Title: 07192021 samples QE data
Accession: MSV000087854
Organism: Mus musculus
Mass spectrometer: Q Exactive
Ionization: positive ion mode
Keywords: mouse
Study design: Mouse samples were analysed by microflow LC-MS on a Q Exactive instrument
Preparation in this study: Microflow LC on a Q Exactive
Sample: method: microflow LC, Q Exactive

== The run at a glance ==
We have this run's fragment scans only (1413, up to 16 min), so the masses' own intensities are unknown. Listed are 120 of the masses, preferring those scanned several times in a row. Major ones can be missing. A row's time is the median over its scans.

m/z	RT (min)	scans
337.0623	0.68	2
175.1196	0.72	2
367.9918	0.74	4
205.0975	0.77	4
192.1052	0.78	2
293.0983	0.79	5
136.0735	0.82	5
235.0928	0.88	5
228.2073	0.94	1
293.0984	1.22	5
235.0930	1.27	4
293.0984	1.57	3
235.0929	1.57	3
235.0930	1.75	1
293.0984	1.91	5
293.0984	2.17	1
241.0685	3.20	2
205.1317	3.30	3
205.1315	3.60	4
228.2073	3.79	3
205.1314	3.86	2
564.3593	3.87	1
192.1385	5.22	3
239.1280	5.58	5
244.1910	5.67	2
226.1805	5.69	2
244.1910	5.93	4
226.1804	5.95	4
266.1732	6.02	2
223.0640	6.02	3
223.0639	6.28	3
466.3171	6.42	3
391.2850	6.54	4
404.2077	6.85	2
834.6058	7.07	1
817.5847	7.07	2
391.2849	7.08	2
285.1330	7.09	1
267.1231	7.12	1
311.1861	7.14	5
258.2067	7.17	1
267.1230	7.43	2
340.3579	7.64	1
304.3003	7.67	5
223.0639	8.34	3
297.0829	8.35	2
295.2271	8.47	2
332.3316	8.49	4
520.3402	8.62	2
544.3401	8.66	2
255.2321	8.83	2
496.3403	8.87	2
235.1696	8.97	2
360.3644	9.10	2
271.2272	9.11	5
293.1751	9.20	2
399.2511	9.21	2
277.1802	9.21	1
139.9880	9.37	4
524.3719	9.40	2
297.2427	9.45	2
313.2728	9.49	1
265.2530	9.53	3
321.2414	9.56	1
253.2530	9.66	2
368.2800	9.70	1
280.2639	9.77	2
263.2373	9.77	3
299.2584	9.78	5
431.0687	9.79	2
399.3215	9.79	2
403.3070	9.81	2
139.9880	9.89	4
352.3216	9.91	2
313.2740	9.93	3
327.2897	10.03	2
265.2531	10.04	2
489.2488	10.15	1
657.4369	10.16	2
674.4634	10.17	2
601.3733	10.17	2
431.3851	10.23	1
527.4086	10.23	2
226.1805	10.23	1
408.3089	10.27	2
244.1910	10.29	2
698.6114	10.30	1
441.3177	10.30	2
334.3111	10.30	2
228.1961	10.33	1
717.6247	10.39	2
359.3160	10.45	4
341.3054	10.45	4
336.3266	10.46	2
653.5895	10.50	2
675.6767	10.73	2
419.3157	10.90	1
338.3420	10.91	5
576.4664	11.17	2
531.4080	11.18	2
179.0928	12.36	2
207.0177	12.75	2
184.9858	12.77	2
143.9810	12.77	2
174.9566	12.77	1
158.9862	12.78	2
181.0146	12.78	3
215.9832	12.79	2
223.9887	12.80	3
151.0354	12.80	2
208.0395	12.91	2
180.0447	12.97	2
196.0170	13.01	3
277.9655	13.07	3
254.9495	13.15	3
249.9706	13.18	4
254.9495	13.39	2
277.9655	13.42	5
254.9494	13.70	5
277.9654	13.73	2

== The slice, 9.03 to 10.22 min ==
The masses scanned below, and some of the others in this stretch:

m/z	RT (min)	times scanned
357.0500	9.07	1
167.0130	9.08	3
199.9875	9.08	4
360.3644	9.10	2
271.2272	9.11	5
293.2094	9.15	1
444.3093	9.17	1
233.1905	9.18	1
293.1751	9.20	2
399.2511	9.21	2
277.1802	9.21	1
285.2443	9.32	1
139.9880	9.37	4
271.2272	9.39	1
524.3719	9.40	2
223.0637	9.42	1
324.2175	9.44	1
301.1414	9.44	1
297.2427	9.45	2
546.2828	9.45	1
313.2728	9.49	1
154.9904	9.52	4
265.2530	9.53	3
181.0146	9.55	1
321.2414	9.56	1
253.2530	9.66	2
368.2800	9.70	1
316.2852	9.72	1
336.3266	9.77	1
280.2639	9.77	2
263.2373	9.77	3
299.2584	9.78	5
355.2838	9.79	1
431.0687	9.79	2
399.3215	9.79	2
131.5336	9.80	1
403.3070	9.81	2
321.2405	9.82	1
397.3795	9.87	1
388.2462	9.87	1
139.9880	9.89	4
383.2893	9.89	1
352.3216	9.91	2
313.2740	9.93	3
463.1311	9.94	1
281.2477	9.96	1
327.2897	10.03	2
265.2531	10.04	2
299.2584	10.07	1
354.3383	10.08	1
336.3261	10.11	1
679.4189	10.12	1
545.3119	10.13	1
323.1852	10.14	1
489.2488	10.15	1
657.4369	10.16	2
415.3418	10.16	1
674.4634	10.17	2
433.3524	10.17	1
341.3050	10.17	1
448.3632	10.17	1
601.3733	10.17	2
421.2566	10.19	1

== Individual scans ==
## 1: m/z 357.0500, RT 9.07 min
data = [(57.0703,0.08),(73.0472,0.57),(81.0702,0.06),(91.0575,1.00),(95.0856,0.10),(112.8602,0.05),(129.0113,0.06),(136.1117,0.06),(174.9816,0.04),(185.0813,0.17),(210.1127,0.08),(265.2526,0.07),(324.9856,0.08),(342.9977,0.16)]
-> Unknown.

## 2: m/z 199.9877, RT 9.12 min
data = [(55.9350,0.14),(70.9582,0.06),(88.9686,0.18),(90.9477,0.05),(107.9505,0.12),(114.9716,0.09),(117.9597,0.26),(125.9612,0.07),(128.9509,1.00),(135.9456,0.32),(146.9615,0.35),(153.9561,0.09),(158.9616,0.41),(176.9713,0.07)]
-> Likely inorganic or metal-containing ion.

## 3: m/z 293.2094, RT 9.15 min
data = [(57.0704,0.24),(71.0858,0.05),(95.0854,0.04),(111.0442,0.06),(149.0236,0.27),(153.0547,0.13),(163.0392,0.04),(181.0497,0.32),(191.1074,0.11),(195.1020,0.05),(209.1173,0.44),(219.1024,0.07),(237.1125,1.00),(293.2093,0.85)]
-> The ion is C16H30NaO3+. Another ion of the same compound would help confirm this.

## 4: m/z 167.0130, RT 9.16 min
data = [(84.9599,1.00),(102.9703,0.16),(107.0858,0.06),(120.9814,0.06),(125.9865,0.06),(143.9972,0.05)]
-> Likely inorganic or metal-containing ion.

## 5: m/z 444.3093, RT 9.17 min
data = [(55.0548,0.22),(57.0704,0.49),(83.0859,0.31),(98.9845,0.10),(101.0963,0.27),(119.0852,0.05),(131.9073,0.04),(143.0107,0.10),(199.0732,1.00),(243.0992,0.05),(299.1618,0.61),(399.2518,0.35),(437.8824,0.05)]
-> Likely formula C20H43O7P ([M+NH4]+, ion C20H47NO7P+).
Fragment ions: 55.0548 C4H7+ | 57.0704 C4H9+ | 83.0859 C6H11+ | 98.9845 H4O4P+ | 101.0963 C6H13O+ | 119.0852 C9H11+ | 143.0107 C2H8O5P+ | 199.0732 C6H16O5P+ | 243.0992 C8H20O6P+ | 299.1618 C12H28O6P+ (loss of C8H19NO) | 399.2518 C18H40O7P+ (loss of C2H7N)

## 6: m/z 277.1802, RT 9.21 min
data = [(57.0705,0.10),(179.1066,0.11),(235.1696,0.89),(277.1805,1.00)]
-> [M+H]+ of C17H24O3; a weak lead is (2,6-ditert-butyl-4-formylphenyl) acetate, CC(=O)Oc1c(C(C)(C)C)cc(C=O)cc1C(C)(C)C or something close to it.
Ranked candidates for C17H24O3 [M+H]+: (2,6-ditert-butyl-4-formylphenyl) acetate, CC(=O)Oc1c(C(C)(C)C)cc(C=O)cc1C(C)(C)C, p=38% | (2,4-ditert-butyl-6-formylphenyl) acetate, CC(=O)Oc1c(C=O)cc(C(C)(C)C)cc1C(C)(C)C, p=5% | (3,6-ditert-butyl-2-formylphenyl) acetate, CC(=O)Oc1c(C(C)(C)C)ccc(C(C)(C)C)c1C=O, p=3% | CC(=O)OC=C1C=C(C(C)(C)C)C(=O)C(C(C)(C)C)=C1, p=3% | something else, p=51%
Fragment ions: 57.0705 C4H9+ | 179.1066 C11H15O2+ (loss of C6H10O) | 235.1696 C15H23O2+ (loss of C2H2O) | 277.1805 C17H25O3+ (precursor)

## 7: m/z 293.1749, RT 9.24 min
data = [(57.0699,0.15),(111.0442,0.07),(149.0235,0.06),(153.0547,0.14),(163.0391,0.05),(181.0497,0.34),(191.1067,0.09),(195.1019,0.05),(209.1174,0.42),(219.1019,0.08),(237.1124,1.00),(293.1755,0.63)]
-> Likely formula C17H24O4 ([M+H]+, ion C17H25O4+).
Fragment ions: 57.0699 C4H9+ | 111.0442 C6H7O2+ (loss of C11H18O2) | 149.0235 C8H5O3+ (loss of C9H20O) | 153.0547 C8H9O3+ (loss of C9H16O) | 163.0391 C9H7O3+ (loss of C8H18O) | 181.0497 C9H9O4+ (loss of C8H16) | 191.1067 C12H15O2+ (loss of C5H10O2) | 195.1019 C11H15O3+ (loss of C6H10O) | 209.1174 C12H17O3+ (loss of C5H8O) | 219.1019 C13H15O3+ (loss of C4H10O) | 237.1124 C13H17O4+ (loss of C4H8) | 293.1755 C17H25O4+ (precursor)

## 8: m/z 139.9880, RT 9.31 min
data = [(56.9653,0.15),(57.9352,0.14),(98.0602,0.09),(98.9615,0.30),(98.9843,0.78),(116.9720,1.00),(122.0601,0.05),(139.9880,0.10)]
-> Likely inorganic or metal-containing ion.

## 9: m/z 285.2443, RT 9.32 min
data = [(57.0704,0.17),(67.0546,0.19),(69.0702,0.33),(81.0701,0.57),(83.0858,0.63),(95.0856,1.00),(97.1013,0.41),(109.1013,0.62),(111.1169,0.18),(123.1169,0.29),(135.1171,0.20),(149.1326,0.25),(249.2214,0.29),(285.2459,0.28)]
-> Unassigned.

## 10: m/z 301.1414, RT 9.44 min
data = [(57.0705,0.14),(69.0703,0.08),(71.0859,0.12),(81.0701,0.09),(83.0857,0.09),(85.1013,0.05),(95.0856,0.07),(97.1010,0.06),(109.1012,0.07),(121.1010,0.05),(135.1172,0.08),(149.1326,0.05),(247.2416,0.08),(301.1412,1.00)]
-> Likely formula C16H22O4 ([M+Na]+, ion C16H22NaO4+).
Fragment ions: 57.0705 C4H9+ | 69.0703 C5H9+ | 71.0859 C5H11+ | 81.0701 C6H9+ | 83.0857 C6H11+ | 85.1013 C6H13+ | 95.0856 C7H11+ | 97.1010 C7H13+ | 109.1012 C8H13+ (loss of C8H9NaO4) | 121.1010 C9H13+ (loss of C7H9NaO4) | 135.1172 C10H15+ (loss of C6H7NaO4) | 149.1326 C11H17+ (loss of C5H5NaO4) | 301.1412 C16H22NaO4+ (precursor)

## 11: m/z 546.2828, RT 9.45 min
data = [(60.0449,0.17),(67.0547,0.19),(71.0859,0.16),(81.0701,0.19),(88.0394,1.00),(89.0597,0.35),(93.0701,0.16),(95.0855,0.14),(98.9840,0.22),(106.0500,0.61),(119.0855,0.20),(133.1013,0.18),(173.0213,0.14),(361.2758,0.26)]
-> A weak lead: LPS 20:4, C26H44NO9P, [M+H]+.
Fragment ions: 60.0449 C2H6NO+ | 67.0547 C5H7+ | 71.0859 C5H11+ | 81.0701 C6H9+ | 88.0394 C3H6NO2+ | 89.0597 C4H9O2+ | 93.0701 C7H9+ | 95.0855 C7H11+ | 98.9840 H4O4P+ | 106.0500 C3H8NO3+ | 119.0855 C9H11+ | 133.1013 C10H13+ | 173.0213 C3H10O6P+

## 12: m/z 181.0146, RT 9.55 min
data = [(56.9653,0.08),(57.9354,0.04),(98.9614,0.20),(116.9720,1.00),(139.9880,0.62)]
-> Likely inorganic or metal-containing ion.

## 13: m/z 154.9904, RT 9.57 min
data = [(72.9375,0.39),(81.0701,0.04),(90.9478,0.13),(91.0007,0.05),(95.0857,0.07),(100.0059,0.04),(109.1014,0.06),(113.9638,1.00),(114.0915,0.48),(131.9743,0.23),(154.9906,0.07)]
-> Probably not a sample metabolite as such: iron adduct ion, FeC4H7N2O+.

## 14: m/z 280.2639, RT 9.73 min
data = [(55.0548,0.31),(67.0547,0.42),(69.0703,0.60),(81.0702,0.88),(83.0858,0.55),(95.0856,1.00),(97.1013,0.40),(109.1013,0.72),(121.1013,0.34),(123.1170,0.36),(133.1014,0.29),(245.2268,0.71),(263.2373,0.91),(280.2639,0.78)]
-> A weak lead: FA 18:2 amide, C18H33NO, [M+H]+.
Fragment ions: 55.0548 C4H7+ | 67.0547 C5H7+ | 69.0703 C5H9+ | 81.0702 C6H9+ (loss of C12H25NO) | 83.0858 C6H11+ (loss of C12H23NO) | 95.0856 C7H11+ (loss of C11H23NO) | 97.1013 C7H13+ (loss of C11H21NO) | 109.1013 C8H13+ (loss of C10H21NO) | 121.1013 C9H13+ (loss of C9H21NO) | 123.1170 C9H15+ (loss of C9H19NO) | 133.1014 C10H13+ | 245.2268 C18H29+ (loss of H2O + NH3) | 263.2373 C18H31O+ (loss of NH3) | 280.2639 C18H34NO+ (precursor)

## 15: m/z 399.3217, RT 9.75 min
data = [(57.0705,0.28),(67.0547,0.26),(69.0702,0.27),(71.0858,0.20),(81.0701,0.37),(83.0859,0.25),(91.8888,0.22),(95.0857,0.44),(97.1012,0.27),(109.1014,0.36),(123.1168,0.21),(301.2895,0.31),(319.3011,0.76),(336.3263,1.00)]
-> No annotation.

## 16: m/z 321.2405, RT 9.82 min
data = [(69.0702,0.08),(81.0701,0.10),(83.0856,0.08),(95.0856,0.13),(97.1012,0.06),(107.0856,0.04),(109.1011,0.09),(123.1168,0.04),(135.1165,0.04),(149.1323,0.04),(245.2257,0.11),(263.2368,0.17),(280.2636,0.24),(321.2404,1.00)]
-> Likely formula C18H34O3 ([M+Na]+, ion C18H34NaO3+). Another ion of the same compound would help confirm this.
Fragment ions: 69.0702 C5H9+ | 81.0701 C6H9+ | 83.0856 C6H11+ | 95.0856 C7H11+ | 97.1012 C7H13+ | 107.0856 C8H11+ | 109.1011 C8H13+ | 123.1168 C9H15+ (loss of C9H19NaO3) | 135.1165 C10H15+ | 149.1323 C11H17+ | 245.2257 C18H29+ | 263.2368 C18H31O+ | 321.2404 C18H34NaO3+ (precursor)

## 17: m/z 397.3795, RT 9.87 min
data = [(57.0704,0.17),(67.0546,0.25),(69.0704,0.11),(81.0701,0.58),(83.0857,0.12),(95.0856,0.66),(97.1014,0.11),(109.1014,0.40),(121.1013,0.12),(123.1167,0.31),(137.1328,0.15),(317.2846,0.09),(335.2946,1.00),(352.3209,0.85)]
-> Best ion formula, uncertain: C24H49N2O2+. Another ion of the same compound would help confirm this.
Fragment ions: 57.0704 C4H9+ | 67.0546 C5H7+ | 69.0704 C5H9+ | 81.0701 C6H9+ | 83.0857 C6H11+ | 95.0856 C7H11+ | 97.1014 C7H13+ | 109.1014 C8H13+ | 121.1013 C9H13+ | 123.1167 C9H15+ | 137.1328 C10H17+ | 352.3209 C22H42NO2+ (loss of C2H7N)

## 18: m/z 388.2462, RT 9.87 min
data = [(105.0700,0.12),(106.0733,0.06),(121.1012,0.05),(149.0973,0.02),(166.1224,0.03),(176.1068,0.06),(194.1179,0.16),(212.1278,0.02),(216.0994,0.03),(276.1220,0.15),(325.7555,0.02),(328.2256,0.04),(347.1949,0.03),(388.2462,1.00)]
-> Best ion formula, uncertain: C21H35NNaO4+.
Fragment ions: 105.0700 C8H9+ | 121.1012 C9H13+ | 149.0973 C10H13O+ | 166.1224 C10H16NO+ | 176.1068 C11H14NO+ | 194.1179 C11H16NO2+ (loss of C10H19NaO2) | 212.1278 C11H18NO3+ (loss of C10H17NaO) | 216.0994 C11H15NNaO2+ (loss of C10H20O2) | 328.2256 C19H31NNaO2+ (loss of C2H4O2) | 388.2462 C21H35NNaO4+ (precursor)

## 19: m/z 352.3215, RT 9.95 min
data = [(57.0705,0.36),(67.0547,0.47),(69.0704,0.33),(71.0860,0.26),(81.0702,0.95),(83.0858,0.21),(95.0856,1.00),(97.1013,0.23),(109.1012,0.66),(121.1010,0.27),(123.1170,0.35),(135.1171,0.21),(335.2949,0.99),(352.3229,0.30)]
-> A weak lead: FA 22:3, C22H38O2, [M+NH4]+.
Fragment ions: 57.0705 C4H9+ | 67.0547 C5H7+ | 69.0704 C5H9+ | 71.0860 C5H11+ | 81.0702 C6H9+ | 83.0858 C6H11+ | 95.0856 C7H11+ | 97.1013 C7H13+ | 109.1012 C8H13+ | 121.1010 C9H13+ | 123.1170 C9H15+ | 135.1171 C10H15+ | 335.2949 C22H39O2+ (loss of NH3) | 352.3229 C22H42NO2+ (precursor)

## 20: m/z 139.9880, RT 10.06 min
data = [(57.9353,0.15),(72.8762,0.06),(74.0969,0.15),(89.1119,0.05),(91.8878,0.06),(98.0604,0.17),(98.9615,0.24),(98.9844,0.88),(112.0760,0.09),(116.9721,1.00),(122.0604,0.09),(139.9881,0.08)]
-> Likely inorganic or metal-containing ion.

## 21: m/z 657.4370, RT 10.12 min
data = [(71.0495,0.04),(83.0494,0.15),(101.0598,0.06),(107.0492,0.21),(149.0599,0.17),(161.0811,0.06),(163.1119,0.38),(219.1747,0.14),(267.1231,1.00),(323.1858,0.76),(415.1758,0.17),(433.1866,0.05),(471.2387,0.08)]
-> Tentatively CC(C)(C)c1cc(CCC(=O)OCC(CO)(CO)COC(=O)CCc2cc(C(C)(C)C)c(O)c(C(C)(C)C)c2)cc(C(C)(C)C)c1O (C39H60O8, [M+H]+). Class: Benzene and substituted derivatives.
Ranked candidates for C39H60O8 [M+H]+: CC(C)(C)c1cc(CCC(=O)OCC(CO)(CO)COC(=O)CCc2cc(C(C)(C)C)c(O)c(C(C)(C)C)c2)cc(C(C)(C)C)c1O, p=62% | CC(C)(C)c1cc(CCC(=O)OCC(C)(COC(=O)CCc2cc(C(C)(C)C)c(O)c(C(C)(C)C)c2)C(O)O)cc(C(C)(C)C)c1O, p=7% | something else, p=31%
Fragment ions: 71.0495 C4H7O+ | 83.0494 C5H7O+ | 101.0598 C5H9O2+ | 107.0492 C7H7O+ | 149.0599 C9H9O2+ | 161.0811 C7H13O4+ | 163.1119 C11H15O+ | 219.1747 C15H23O+ | 267.1231 C14H19O5+ | 323.1858 C18H27O5+ | 415.1758 C23H27O7+ | 433.1866 C23H29O8+ | 471.2387 C27H35O7+ (loss of C12H26O)

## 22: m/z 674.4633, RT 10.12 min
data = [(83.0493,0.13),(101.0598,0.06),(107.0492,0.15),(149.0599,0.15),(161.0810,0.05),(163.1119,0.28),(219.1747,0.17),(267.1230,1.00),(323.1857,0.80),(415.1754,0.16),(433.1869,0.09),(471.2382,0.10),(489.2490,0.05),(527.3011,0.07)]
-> Appears at about the same time as scan 21, and together they fit one molecule, C39H60O8, as [M+H]+ there and [M+NH4]+ here. [M+NH4]+ of C39H60O8, probably CC(C)(C)c1cc(CCC(=O)OCC(CO)(CO)COC(=O)CCc2cc(C(C)(C)C)c(O)c(C(C)(C)C)c2)cc(C(C)(C)C)c1O. Class: Benzene and substituted derivatives.
Ranked candidates for C39H60O8 [M+NH4]+: CC(C)(C)c1cc(CCC(=O)OCC(CO)(CO)COC(=O)CCc2cc(C(C)(C)C)c(O)c(C(C)(C)C)c2)cc(C(C)(C)C)c1O, p=77% | something else, p=23%
Fragment ions: 83.0493 C5H7O+ | 101.0598 C5H9O2+ | 107.0492 C7H7O+ hydroxybenzyl | 149.0599 C9H9O2+ | 161.0810 C7H13O4+ | 163.1119 C11H15O+ | 219.1747 C15H23O+ (*Cc1cc(C(C)(C)C)c(O)c(C(C)(C)C)c1) | 267.1230 C14H19O5+ | 323.1857 C18H27O5+ | 433.1869 C23H29O8+ | 489.2490 C27H37O8+ (loss of C12H27N)

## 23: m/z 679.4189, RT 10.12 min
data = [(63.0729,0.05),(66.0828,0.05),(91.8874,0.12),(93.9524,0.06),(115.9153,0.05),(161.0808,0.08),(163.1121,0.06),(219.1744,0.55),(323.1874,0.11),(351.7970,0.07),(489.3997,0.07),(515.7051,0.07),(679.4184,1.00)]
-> Appears at about the same time as scan 22, and the two masses fit one molecule, C39H60O8, as [M+NH4]+ there and [M+Na]+ here. That would make the ion C39H60NaO8+.
Ranked candidates for C39H60O8 [M+Na]+: CC(C)(C)c1cc(CCC(=O)OCC(CO)(CO)COC(=O)CCc2cc(C(C)(C)C)c(O)c(C(C)(C)C)c2)cc(C(C)(C)C)c1O, p=24% | something else, p=76%
Fragment ions: 161.0808 C7H13O4+ | 163.1121 C11H15O+ | 219.1744 C15H23O+ | 679.4184 C39H60NaO8+ (precursor)

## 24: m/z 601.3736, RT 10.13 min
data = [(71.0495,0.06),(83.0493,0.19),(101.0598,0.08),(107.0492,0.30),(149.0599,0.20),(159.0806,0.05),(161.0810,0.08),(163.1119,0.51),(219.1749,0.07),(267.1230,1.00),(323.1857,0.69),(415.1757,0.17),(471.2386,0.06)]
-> Best ion formula, uncertain: C35H53O8+.
Ranked candidates for C35H52O8 [M+H]+: CC(C)(C)c1cc(CCC(=O)OCC(CO)(CO)COC(=O)CCc2cc(C(C)(C)C)c(O)c(C(C)(C)C)c2)ccc1O (in silico), p=16% | something else, p=84%
Fragment ions: 71.0495 C4H7O+ | 83.0493 C5H7O+ | 101.0598 C5H9O2+ | 107.0492 C7H7O+ | 149.0599 C9H9O2+ | 159.0806 C11H11O+ | 161.0810 C7H13O4+ | 163.1119 C11H15O+ | 219.1749 C15H23O+ | 267.1230 C14H19O5+ | 323.1857 C18H27O5+ | 415.1757 C23H27O7+ (loss of C12H26O) | 471.2386 C27H35O7+ (loss of C8H18O)

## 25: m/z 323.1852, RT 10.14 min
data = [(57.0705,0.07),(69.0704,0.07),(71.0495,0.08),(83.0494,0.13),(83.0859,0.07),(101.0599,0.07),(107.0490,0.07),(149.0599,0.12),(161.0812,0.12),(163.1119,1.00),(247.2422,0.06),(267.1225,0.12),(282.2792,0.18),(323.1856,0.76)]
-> Neutral losses: C4H8 to 267.1225. Ranked ion formulas (unconfirmed): C18H27O5+ 0.43.

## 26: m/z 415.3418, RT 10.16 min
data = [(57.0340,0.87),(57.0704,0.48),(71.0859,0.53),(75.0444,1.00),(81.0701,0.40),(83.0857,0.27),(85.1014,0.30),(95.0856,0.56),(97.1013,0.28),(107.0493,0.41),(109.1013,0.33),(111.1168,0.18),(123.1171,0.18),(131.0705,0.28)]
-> Likely formula C24H46O5 ([M+H]+, ion C24H47O5+).
Ranked candidates for C24H48O6 [M+H-H2O]+: 3-(2,3-Dihydroxypropoxy)-2-hydroxypropyl stearate, CCCCCCCCCCCCCCCCCC(=O)OCC(O)COCC(O)CO, p=11% | [2-(2,3-dihydroxypropoxy)-3-hydroxypropyl] octadecanoate, CCCCCCCCCCCCCCCCCC(=O)OCC(CO)OCC(O)CO, p=3% | something else, p=86%
Fragment ions: 57.0340 C3H5O+ | 57.0704 C4H9+ | 71.0859 C5H11+ | 75.0444 C3H7O2+ | 81.0701 C6H9+ | 83.0857 C6H11+ | 85.1014 C6H13+ | 95.0856 C7H11+ | 97.1013 C7H13+ | 107.0493 C7H7O+ | 109.1013 C8H13+ | 111.1168 C8H15+ | 123.1171 C9H15+ | 131.0705 C6H11O3+

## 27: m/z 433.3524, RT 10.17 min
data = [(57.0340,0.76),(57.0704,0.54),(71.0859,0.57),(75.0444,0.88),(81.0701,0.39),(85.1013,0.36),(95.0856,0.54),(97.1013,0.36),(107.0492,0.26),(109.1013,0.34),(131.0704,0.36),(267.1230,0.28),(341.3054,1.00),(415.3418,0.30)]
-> [M+H]+ of C24H48O6; a weak lead is 3-(2,3-Dihydroxypropoxy)-2-hydroxypropyl stearate, CCCCCCCCCCCCCCCCCC(=O)OCC(O)COCC(O)CO or something close to it.
Fragment ions: 57.0340 C3H5O+ | 57.0704 C4H9+ | 71.0859 C5H11+ | 75.0444 C3H7O2+ | 81.0701 C6H9+ | 85.1013 C6H13+ | 95.0856 C7H11+ | 97.1013 C7H13+ | 107.0492 C7H7O+ | 109.1013 C8H13+ | 131.0704 C6H11O3+ | 341.3054 C21H41O3+ (loss of C3H8O3) | 415.3418 C24H47O5+ (loss of H2O)

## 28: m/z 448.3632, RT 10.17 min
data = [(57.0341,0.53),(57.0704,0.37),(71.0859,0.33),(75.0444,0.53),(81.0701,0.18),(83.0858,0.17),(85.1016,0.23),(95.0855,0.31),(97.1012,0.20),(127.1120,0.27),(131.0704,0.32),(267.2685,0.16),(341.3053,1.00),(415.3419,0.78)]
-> Ranked ion formulas (unconfirmed): C24H50NO6+ 0.70. Top candidate: [M+NH4]+ of C24H46O6. Assuming C24H50NO6+: peaks explained: 341.3053 C21H41O3+, 267.2685 C18H35O+, 131.0704 C6H11O3+, 127.1120 C8H15O+, 97.1012 C7H13+, 95.0855 C7H11+, 85.1016 C6H13+, 83.0858 C6H11+, 81.0701 C6H9+, 75.0444 C3H7O2+, 71.0859 C5H11+, 57.0704 C4H9+, 57.0341 C3H5O+.

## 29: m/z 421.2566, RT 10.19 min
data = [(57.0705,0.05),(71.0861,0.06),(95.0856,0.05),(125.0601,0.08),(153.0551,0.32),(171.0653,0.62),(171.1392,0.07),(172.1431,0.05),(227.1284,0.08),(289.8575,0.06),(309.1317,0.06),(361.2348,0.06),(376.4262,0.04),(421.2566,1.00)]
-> Likely formula C22H38O6 ([M+Na]+, ion C22H38NaO6+).
Fragment ions: 57.0705 C4H9+ | 71.0861 C5H11+ | 95.0856 C7H11+ | 125.0601 C7H9O2+ | 153.0551 C8H9O3+ | 171.0653 C8H11O4+ | 227.1284 C12H19O4+ (loss of C10H19NaO2) | 309.1317 C14H22NaO6+ (loss of C8H16) | 361.2348 C20H34NaO4+ (loss of C2H4O2) | 421.2566 C22H38NaO6+ (precursor)

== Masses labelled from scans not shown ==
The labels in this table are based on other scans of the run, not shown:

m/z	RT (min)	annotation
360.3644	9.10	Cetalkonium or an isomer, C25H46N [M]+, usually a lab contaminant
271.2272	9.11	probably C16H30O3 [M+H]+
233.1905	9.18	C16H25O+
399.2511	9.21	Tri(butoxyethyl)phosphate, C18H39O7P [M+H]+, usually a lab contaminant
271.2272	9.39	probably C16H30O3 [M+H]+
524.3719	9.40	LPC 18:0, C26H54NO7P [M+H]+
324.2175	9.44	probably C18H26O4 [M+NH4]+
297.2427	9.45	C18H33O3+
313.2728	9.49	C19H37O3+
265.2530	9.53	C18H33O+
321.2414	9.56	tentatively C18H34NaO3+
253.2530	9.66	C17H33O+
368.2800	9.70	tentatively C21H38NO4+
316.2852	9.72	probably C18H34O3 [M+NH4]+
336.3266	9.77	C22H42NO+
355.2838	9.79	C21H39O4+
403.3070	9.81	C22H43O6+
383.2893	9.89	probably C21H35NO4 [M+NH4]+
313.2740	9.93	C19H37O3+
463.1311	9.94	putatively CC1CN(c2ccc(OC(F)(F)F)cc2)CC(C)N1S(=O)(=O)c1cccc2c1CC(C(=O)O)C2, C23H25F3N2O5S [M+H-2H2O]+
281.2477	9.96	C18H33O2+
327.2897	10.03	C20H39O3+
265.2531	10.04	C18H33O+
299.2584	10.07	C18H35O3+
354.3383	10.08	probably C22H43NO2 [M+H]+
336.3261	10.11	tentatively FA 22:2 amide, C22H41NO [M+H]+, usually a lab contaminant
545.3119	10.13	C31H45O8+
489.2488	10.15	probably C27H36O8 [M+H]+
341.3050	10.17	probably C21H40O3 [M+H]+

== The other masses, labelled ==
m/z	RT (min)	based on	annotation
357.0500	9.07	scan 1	unassigned
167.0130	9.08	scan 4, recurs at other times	probably an inorganic or metal-containing ion (perhaps background, or a peak's tail)
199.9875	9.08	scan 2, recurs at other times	probably an inorganic or metal-containing ion (perhaps background, or a peak's tail)
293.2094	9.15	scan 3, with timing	probably [M+Na]+ of the molecule that gives 271.2272 (C16H30O3)
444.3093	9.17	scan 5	probably C20H43O7P [M+NH4]+
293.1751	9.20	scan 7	probably C17H24O4 [M+H]+
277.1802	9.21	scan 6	tentatively (2,6-ditert-butyl-4-formylphenyl) acetate or an isomer, C17H24O3 [M+H]+, usually a lab contaminant
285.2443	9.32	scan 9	unassigned
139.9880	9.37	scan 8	probably an inorganic or metal-containing ion
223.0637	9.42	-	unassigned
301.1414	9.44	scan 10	probably C16H22O4 [M+Na]+
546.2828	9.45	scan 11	tentatively LPS 20:4, C26H44NO9P [M+H]+
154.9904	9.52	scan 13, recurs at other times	probably an iron adduct ion (perhaps background, or a peak's tail)
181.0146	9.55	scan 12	probably an inorganic or metal-containing ion
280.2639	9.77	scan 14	tentatively FA 18:2 amide, C18H33NO [M+H]+
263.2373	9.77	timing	probably [M+H-NH3]+ of the molecule that gives 280.2639 (tentatively FA 18:2 amide)
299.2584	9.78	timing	probably [M+H]+ of the molecule that gives 321.2405 (C18H34O3)
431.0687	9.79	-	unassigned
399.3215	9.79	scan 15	unassigned
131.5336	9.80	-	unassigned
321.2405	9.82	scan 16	probably C18H34O3 [M+Na]+
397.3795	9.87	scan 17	tentatively C24H49N2O2+
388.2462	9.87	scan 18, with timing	probably [M+Na]+ of the molecule that gives 383.2893 (C21H35NO4)
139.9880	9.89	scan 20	probably an inorganic or metal-containing ion
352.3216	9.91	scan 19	tentatively FA 22:3, C22H38O2 [M+NH4]+
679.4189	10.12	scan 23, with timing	probably [M+Na]+ of the molecule that gives 674.4634 (C39H60O8), usually a lab contaminant
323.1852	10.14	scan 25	unassigned
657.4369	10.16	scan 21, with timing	probably [M+H]+ of the molecule that gives 674.4634 (C39H60O8), usually a lab contaminant
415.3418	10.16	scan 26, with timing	probably [M+H-H2O]+ of the molecule that gives 433.3524 (C24H48O6), usually a lab contaminant
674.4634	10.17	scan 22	likely CC(C)(C)c1cc(CCC(=O)OCC(CO)(CO)COC(=O)CCc2cc(C(C)(C)C)c(O)c(C(C)(C)C)c2)cc(C(C)(C)C)c1O, C39H60O8 [M+NH4]+, usually a lab contaminant
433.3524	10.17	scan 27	tentatively 3-(2,3-Dihydroxypropoxy)-2-hydroxypropyl stearate or an isomer, C24H48O6 [M+H]+, usually a lab contaminant
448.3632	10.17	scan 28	unassigned
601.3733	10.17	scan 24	tentatively C35H53O8+
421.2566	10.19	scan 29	probably C22H38O6 [M+Na]+

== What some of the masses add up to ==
- At 9.11 min, 2 masses probably come from one molecule, C16H30O3: 271.2272 [M+H]+ and 293.2094 [M+Na]+.
- At 9.77 min, 2 masses probably come from one molecule, tentatively FA 18:2 amide (C18H33NO): 280.2639 [M+H]+ and 263.2373 [M+H-NH3]+.
- At 9.82 min, 2 masses probably come from one molecule, C18H34O3: 321.2405 [M+Na]+ and 299.2584 [M+H]+.
- At 9.89 min, 2 masses probably come from one molecule, C21H35NO4: 383.2893 [M+NH4]+ and 388.2462 [M+Na]+.
- At 10.17 min, 3 masses probably come from one molecule, likely CC(C)(C)c1cc(CCC(=O)OCC(CO)(CO)COC(=O)CCc2cc(C(C)(C)C)c(O)c(C(C)(C)C)c2)cc(C(C)(C)C)c1O (C39H60O8), usually a lab contaminant: 674.4634 [M+NH4]+, 657.4369 [M+H]+ and 679.4189 [M+Na]+.
- At 10.17 min, 2 masses probably come from one molecule, tentatively 3-(2,3-Dihydroxypropoxy)-2-hydroxypropyl stearate or an isomer (C24H48O6), usually a lab contaminant: 433.3524 [M+H]+ and 415.3418 [M+H-H2O]+.